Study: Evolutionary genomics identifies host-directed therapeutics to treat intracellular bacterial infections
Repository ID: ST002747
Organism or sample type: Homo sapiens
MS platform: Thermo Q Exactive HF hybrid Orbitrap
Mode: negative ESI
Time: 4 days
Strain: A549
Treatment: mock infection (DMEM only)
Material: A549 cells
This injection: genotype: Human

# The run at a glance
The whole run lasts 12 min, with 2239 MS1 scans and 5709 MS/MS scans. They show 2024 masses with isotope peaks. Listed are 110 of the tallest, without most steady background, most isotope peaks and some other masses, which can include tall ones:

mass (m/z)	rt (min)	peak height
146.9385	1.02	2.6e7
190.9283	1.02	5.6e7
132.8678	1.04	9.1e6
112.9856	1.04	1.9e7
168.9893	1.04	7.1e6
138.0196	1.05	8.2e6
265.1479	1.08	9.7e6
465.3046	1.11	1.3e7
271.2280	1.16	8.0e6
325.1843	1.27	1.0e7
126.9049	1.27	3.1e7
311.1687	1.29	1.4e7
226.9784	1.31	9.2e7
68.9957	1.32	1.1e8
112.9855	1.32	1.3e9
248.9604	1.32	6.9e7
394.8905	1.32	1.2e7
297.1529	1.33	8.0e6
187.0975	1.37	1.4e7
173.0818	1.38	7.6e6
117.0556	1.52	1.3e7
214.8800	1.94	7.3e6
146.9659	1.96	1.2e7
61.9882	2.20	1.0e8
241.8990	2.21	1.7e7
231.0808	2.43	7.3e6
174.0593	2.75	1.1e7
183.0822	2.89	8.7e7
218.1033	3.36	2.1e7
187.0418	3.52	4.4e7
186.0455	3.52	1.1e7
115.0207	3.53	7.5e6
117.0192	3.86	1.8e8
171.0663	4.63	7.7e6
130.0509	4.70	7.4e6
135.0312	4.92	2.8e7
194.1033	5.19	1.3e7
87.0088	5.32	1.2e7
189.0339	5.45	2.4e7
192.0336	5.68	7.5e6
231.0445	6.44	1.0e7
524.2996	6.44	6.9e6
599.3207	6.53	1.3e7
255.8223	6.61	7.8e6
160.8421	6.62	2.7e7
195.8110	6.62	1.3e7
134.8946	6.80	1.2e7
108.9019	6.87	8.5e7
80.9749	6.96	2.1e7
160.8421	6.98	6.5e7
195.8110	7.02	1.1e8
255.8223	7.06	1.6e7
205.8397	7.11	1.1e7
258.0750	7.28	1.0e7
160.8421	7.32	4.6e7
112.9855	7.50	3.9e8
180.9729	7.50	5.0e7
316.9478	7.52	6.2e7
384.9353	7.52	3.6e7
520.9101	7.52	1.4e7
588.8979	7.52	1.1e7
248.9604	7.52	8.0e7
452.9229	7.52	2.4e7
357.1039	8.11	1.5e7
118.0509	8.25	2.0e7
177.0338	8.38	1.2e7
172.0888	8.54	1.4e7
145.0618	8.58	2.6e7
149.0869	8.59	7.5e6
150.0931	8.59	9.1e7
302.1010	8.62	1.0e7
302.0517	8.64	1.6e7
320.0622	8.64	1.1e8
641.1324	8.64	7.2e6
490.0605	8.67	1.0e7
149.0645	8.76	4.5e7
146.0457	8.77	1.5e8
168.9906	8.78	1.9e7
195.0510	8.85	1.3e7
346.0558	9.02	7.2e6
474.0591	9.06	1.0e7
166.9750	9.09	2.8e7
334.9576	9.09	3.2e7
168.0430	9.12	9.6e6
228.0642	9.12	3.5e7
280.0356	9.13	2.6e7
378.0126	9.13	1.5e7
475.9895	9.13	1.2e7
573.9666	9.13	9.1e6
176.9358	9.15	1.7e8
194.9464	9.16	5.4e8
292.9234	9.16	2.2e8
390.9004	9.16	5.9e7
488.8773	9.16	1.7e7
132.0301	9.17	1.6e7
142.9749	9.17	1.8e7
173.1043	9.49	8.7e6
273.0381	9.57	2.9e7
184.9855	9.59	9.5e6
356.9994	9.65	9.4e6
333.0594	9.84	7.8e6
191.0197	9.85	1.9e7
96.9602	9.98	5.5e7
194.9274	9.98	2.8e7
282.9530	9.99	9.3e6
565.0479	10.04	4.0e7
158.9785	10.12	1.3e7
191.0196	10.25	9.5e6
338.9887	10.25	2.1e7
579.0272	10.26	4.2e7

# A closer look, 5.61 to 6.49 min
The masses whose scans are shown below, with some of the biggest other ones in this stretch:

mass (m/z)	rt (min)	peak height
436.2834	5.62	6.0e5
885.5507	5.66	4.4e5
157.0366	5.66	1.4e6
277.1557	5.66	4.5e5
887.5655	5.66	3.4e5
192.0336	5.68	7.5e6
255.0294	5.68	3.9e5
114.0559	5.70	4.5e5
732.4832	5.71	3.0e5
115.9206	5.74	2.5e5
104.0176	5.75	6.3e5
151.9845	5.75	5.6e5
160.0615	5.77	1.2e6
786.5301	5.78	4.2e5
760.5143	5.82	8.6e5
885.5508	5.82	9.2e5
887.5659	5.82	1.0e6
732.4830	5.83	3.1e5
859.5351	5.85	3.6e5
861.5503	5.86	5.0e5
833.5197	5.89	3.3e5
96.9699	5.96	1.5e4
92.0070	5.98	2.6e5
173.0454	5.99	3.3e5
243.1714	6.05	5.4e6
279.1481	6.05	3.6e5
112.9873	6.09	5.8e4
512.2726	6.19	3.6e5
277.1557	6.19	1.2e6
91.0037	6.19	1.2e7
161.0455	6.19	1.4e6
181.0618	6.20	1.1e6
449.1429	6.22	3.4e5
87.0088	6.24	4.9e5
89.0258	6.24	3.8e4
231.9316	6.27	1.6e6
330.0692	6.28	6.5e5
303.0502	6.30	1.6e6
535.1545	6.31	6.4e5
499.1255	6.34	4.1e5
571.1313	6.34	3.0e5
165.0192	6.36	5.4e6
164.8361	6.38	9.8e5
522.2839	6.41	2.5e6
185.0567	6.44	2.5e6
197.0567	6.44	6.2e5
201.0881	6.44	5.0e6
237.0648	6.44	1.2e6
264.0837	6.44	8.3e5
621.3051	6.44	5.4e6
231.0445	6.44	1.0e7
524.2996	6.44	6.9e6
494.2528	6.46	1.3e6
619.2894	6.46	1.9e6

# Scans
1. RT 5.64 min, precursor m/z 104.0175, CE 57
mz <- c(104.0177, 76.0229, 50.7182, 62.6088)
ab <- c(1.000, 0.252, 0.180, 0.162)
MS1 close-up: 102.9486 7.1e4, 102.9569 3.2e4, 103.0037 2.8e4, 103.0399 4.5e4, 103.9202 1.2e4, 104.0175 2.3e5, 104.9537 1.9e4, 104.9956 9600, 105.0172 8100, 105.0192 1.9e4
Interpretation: Ion formula probably C3H6NOS-. A better scan would help confirm this.

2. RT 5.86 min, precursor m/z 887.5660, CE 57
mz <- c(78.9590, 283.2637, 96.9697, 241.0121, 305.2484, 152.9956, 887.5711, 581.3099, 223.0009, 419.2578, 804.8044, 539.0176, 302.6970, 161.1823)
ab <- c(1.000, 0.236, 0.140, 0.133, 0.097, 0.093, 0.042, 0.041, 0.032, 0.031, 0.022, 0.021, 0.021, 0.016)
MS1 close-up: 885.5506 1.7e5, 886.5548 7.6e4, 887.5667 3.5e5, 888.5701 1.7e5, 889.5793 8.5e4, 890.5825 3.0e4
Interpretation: Lipid: PI 18:0_20:3 (C47H85O13P, [M-H]-). Double-bond positions are not determined.
Annotated peaks: 78.9590 = O3P- | 96.9697 = H2O4P- | 152.9956 = C3H6O5P- | 241.0121 = C6H10O8P- | 283.2637 = C18H35O2- | 305.2484 = C20H33O2- | 581.3099 = C27H50O11P- | 887.5711 = C47H84O13P- (precursor)

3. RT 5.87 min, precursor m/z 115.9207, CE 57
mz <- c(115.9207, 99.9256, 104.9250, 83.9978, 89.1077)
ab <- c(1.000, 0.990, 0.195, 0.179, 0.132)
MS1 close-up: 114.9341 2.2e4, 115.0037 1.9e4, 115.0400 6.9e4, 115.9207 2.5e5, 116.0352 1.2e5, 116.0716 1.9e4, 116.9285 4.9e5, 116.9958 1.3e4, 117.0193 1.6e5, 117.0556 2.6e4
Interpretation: Likely inorganic or metal-containing ion.

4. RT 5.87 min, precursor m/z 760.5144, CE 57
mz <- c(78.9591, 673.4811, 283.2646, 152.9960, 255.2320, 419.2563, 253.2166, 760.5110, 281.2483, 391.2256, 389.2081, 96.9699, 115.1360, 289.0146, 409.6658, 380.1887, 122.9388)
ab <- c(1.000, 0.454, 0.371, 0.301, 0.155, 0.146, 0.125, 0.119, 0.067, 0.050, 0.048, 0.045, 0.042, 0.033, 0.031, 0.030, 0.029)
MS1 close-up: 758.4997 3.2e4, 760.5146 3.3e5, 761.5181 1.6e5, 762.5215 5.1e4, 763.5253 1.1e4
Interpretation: phosphatidylserine; PS 34:1; C40H76NO10P; [M-H]-.
Annotated peaks: 78.9591 = O3P- | 96.9699 = H2O4P- | 152.9960 = C3H6O5P- | 253.2166 = C16H29O2- | 255.2320 = C16H31O2- | 281.2483 = C18H33O2- | 283.2646 = C18H35O2- | 391.2256 = C19H36O6P- | 419.2563 = C21H40O6P- | 673.4811 = C37H70O8P- (C3H5NO2 lost) | 760.5110 = C40H75NO10P- (precursor)

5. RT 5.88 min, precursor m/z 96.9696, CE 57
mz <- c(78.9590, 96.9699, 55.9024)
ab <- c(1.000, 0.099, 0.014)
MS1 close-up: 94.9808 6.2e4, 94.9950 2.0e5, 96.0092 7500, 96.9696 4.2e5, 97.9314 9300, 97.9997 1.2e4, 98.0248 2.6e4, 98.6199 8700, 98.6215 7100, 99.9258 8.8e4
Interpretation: Composition H2O4P-; not identified further. May be an in-source fragment.
Annotated peaks: 78.9590 = O3P- (H2O lost) | 96.9699 = H2O4P- (precursor)

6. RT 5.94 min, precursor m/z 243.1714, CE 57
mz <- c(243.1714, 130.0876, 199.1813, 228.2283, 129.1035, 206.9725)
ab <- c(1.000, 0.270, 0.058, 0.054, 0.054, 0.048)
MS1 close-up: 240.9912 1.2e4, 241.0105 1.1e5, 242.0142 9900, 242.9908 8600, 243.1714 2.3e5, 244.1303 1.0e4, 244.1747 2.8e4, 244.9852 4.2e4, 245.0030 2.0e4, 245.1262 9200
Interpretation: C12H23N2O3-; most likely C12H24N2O3 as [M-H]-. No structure assigned.
Annotated peaks: 129.1035 = C6H13N2O- | 130.0876 = C6H12NO2- | 199.1813 = C11H23N2O- (CO2 lost) | 243.1714 = C12H23N2O3- (precursor)
Structure candidates for C12H24N2O3 [M-H]-, most likely first: H-Leu-Ile-OH, CCC(C)C(NC(=O)C(N)CC(C)C)C(=O)O, p=0.24 | N-(6-aminohexanoyl)-6-aminohexanoic acid, NCCCCCC(=O)NCCCCCC(=O)O, p=0.09 | 6-[[2-(tert-butylamino)acetyl]amino]hexanoic acid, CC(C)(C)NCC(=O)NCCCCCC(=O)O, p=0.04 | H-Ile-Leu-OH, CCC(C)C(N)C(=O)NC(CC(C)C)C(=O)O, p=0.03 | CCC(C)C(NC(=O)C(NC)C(C)C)C(=O)O (in silico), p=0.03 | something else, p=0.57

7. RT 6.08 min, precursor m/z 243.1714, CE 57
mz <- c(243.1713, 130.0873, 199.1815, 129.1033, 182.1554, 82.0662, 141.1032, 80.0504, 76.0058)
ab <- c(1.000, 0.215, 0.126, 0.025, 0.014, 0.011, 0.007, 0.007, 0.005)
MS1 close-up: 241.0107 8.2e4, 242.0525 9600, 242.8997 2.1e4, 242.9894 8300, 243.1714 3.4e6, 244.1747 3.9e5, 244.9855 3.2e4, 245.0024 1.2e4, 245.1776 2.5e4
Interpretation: C12H23N2O3-; most likely C12H24N2O3 as [M-H]-. No structure assigned.
Annotated peaks: 82.0662 = C5H8N- | 129.1033 = C6H13N2O- | 130.0873 = C6H12NO2- | 182.1554 = C11H20NO- (CH3NO2 lost) | 199.1815 = C11H23N2O- (CO2 lost) | 243.1713 = C12H23N2O3- (precursor)

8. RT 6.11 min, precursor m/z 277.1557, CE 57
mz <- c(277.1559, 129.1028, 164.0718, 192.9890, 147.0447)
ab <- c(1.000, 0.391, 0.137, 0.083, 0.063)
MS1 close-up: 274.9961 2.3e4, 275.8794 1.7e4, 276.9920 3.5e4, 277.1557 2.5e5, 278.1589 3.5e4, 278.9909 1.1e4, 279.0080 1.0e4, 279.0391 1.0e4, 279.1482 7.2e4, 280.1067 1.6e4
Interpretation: H-Ile-Phe, CCC(C)C(N)C(=O)NC(Cc1ccccc1)C(=O)O or a close isomer (C15H22N2O3, [M-H]-).
Annotated peaks: 129.1028 = C6H13N2O- | 147.0447 = C9H7O2- | 164.0718 = C9H10NO2- | 277.1559 = C15H21N2O3- (precursor)

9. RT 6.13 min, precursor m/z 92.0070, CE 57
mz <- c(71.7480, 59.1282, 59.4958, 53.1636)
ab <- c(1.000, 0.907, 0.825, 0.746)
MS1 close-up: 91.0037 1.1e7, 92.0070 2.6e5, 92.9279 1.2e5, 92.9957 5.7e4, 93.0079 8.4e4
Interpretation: Ion formula probably C2H3O4-. The selected precursor is its M+1 isotope peak.

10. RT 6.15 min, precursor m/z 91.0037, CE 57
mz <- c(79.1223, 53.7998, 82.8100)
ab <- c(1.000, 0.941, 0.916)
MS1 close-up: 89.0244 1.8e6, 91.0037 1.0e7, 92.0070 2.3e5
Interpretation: Ion formula probably C2H3O4-. A better scan would help confirm this. Some main peaks are unassigned, so the spectrum may be mixed.

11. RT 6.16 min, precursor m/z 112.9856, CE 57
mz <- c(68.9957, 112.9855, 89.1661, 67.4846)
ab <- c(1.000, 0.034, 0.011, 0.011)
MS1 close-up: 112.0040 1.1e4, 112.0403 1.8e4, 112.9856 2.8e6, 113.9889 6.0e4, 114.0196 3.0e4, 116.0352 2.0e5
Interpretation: Tentatively Trifluoroacetic acid, O=C(O)C(F)(F)F (C2HF3O2, [M-H]-). A better scan would help confirm this.
Annotated peaks: 68.9957 = CF3- (CO2 lost) | 112.9855 = C2F3O2- (precursor)
Structure candidates for C2HF3O2 [M-H]-, most likely first: Trifluoroacetic acid, O=C(O)C(F)(F)F, p=0.51 | 2,2-difluoro-2-hydroxyacetyl fluoride, O=C(F)C(O)(F)F, p=0.08 | difluoromethyl carbonofluoridate, O=C(F)OC(F)F, p=0.03 | something else, p=0.38

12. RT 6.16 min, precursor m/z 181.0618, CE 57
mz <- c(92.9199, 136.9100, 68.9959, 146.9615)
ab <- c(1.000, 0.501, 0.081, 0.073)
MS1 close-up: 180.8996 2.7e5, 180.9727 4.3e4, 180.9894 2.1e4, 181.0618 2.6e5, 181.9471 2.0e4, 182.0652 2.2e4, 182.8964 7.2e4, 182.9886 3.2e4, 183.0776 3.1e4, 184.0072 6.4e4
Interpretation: Likely inorganic or metal-containing ion. The spectrum may be mixed.

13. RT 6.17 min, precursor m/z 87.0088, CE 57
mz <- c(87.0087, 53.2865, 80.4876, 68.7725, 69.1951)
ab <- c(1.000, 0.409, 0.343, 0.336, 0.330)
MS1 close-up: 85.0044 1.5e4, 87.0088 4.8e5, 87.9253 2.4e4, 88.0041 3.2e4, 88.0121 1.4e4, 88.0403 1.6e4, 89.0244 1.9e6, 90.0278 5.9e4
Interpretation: Ion formula probably C3H3O3-. A better scan would help confirm this. Some main peaks are unassigned, so the spectrum may be mixed.

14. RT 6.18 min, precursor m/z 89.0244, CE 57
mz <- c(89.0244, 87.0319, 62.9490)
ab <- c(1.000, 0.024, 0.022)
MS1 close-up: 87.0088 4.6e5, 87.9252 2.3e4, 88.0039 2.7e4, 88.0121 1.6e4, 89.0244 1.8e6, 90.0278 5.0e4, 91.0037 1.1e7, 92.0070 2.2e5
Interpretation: Composition C3H5O3-; not identified further. A better scan would help confirm this.

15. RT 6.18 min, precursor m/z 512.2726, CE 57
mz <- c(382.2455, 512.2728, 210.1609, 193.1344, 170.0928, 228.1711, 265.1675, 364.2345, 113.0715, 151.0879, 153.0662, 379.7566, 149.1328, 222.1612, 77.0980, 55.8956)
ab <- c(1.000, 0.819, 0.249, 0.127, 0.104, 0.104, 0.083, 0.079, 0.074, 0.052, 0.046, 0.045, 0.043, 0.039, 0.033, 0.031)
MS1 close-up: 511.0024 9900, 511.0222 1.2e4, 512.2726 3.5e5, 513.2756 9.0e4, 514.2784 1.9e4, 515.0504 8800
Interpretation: Unassigned.

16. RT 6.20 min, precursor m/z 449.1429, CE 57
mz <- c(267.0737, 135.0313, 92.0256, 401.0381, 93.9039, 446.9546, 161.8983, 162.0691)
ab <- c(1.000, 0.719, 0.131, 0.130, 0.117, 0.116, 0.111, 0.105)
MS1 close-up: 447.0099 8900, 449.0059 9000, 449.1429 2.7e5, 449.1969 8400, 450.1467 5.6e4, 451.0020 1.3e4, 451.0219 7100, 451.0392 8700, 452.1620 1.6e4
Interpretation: No confident match or formula.

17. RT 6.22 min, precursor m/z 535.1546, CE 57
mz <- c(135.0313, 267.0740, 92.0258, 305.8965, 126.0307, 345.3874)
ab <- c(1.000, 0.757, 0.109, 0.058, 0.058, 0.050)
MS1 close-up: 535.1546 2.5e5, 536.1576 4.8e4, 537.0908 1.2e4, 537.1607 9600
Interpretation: Composition C20H23N8O10-; not identified further.
Annotated peaks: 92.0258 = C4H2N3- | 126.0307 = C4H4N3O2- | 135.0313 = C5H3N4O-

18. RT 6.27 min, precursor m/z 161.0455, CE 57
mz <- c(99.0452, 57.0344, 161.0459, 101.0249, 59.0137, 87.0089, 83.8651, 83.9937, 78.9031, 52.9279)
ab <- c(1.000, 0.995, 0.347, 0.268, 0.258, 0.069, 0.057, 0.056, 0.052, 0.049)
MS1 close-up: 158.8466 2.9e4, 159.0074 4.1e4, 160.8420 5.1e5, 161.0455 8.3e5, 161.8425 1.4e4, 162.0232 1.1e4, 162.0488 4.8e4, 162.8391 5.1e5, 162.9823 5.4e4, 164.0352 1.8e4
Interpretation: Composition C6H9O5-; not identified further.
Annotated peaks: 57.0344 = C3H5O- | 59.0137 = C2H3O2- | 87.0089 = C3H3O3- (C3H6O2 lost) | 99.0452 = C5H7O2- (CH2O3 lost) | 101.0249 = C4H5O3- (C2H4O2 lost) | 161.0459 = C6H9O5- (precursor)

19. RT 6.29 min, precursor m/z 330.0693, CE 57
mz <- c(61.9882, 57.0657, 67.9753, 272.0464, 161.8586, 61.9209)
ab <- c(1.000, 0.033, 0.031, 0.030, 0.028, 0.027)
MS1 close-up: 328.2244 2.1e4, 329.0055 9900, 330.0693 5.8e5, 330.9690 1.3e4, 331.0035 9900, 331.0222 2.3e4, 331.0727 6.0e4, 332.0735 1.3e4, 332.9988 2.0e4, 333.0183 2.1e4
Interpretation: No annotation.

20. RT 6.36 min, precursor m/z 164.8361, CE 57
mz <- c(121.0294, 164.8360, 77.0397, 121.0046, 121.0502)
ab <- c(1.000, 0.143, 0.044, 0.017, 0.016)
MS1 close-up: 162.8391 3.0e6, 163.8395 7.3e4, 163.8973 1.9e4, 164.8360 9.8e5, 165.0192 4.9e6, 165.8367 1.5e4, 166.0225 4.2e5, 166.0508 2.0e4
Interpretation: Likely inorganic or metal-containing ion. A better scan would help confirm this. The spectrum may be mixed.

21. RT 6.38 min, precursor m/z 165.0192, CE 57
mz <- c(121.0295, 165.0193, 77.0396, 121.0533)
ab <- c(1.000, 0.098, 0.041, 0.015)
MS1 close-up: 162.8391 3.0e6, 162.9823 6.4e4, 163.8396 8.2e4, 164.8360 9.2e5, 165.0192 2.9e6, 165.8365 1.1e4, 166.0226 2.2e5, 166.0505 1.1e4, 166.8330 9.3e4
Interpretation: C8H5O4-; most likely C8H6O4 as [M-H]-. No structure assigned.
Annotated peaks: 77.0396 = C6H5- (C2O4 lost) | 121.0295 = C7H5O2- (CO2 lost) | 165.0193 = C8H5O4- (precursor)

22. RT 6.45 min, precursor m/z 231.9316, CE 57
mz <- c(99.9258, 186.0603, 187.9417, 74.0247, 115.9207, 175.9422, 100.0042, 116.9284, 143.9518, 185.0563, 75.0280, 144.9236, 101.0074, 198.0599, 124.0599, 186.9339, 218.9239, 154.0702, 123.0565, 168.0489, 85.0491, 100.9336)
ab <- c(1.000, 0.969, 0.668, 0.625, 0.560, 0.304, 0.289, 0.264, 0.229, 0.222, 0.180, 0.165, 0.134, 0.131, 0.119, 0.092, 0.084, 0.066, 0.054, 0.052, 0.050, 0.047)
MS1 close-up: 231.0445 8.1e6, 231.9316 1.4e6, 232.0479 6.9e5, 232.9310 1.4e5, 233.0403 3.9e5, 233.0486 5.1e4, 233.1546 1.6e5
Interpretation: Likely inorganic or metal-containing ion. A better scan would help confirm this.

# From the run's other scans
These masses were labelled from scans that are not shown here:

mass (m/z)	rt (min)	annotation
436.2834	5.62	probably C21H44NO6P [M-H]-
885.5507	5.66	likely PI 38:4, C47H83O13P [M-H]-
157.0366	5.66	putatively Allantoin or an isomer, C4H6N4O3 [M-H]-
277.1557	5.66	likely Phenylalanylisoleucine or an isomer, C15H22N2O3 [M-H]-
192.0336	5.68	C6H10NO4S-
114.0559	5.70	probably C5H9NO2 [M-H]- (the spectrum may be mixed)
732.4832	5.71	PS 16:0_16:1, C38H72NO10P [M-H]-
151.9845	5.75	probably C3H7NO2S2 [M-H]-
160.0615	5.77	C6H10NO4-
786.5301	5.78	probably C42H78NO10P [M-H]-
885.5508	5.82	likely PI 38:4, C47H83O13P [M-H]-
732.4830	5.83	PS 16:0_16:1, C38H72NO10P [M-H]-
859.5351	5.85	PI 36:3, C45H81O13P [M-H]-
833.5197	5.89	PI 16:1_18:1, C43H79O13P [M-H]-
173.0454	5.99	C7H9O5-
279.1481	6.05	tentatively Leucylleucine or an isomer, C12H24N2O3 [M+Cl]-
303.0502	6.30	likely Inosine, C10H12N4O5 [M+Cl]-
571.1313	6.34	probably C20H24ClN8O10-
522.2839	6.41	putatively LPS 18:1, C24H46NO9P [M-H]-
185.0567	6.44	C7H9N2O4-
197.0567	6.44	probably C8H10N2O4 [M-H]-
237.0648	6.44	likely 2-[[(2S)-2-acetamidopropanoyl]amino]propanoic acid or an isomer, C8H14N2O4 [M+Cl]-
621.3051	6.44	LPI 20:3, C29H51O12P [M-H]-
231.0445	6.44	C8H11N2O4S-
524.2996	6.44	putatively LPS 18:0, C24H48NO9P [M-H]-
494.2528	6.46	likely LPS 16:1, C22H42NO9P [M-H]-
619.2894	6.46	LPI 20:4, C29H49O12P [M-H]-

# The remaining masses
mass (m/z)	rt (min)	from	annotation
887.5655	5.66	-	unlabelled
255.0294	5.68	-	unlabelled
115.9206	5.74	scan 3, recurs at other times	probably an inorganic or metal-containing ion (perhaps background, or a peak's tail)
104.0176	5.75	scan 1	tentatively C3H6NOS-
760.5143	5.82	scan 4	PS 34:1, C40H76NO10P [M-H]-
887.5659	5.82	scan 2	PI 18:0_20:3, C47H85O13P [M-H]-
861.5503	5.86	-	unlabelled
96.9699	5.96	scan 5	probably H2O4P-
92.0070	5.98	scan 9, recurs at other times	perhaps an isotope peak of C2H3O4- (perhaps background, or a peak's tail)
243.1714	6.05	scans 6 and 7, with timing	probably [M-H]- of the molecule that gives 279.1481 (tentatively Leucylleucine or an isomer)
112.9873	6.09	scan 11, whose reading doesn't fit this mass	unlabelled
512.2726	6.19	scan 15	unlabelled
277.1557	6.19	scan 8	H-Ile-Phe or an isomer, C15H22N2O3 [M-H]-
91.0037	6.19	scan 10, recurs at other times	tentatively C2H3O4- (the spectrum may be mixed) (perhaps background, or a peak's tail)
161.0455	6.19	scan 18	C6H9O5-
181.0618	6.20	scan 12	probably an inorganic or metal-containing ion
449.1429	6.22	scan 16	unlabelled
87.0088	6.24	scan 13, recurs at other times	tentatively C3H3O3- (the spectrum may be mixed) (perhaps background, or a peak's tail)
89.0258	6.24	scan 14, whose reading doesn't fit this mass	unlabelled
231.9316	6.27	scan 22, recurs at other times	probably an inorganic or metal-containing ion (perhaps background, or a peak's tail)
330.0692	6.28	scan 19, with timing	probably [M+NO3]- of the molecule that gives 303.0502 (likely Inosine)
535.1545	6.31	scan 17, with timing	probably [2M-H]- of the molecule that gives 303.0502 (likely Inosine)
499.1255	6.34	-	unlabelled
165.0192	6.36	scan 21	probably C8H6O4 [M-H]-
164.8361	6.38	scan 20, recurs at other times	probably an inorganic or metal-containing ion (perhaps background, or a peak's tail)
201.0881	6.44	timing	probably [M-H]- of the molecule that gives 237.0648 (C8H14N2O4)
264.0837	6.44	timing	probably [M+NO3]- of the molecule that gives 237.0648 (C8H14N2O4)

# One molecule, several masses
- At 6.05 min, 2 masses probably come from one molecule, tentatively Leucylleucine or an isomer (C12H24N2O3): 279.1481 [M+Cl]- and 243.1714 [M-H]-.
- At 6.30 min, 3 masses probably come from one molecule, likely Inosine (C10H12N4O5): 303.0502 [M+Cl]-, 330.0692 [M+NO3]- and 535.1545 [2M-H]-.
- At 6.44 min, 3 masses probably come from one molecule, likely 2-[[(2S)-2-acetamidopropanoyl]amino]propanoic acid or an isomer (C8H14N2O4): 237.0648 [M+Cl]-, 201.0881 [M-H]- and 264.0837 [M+NO3]-.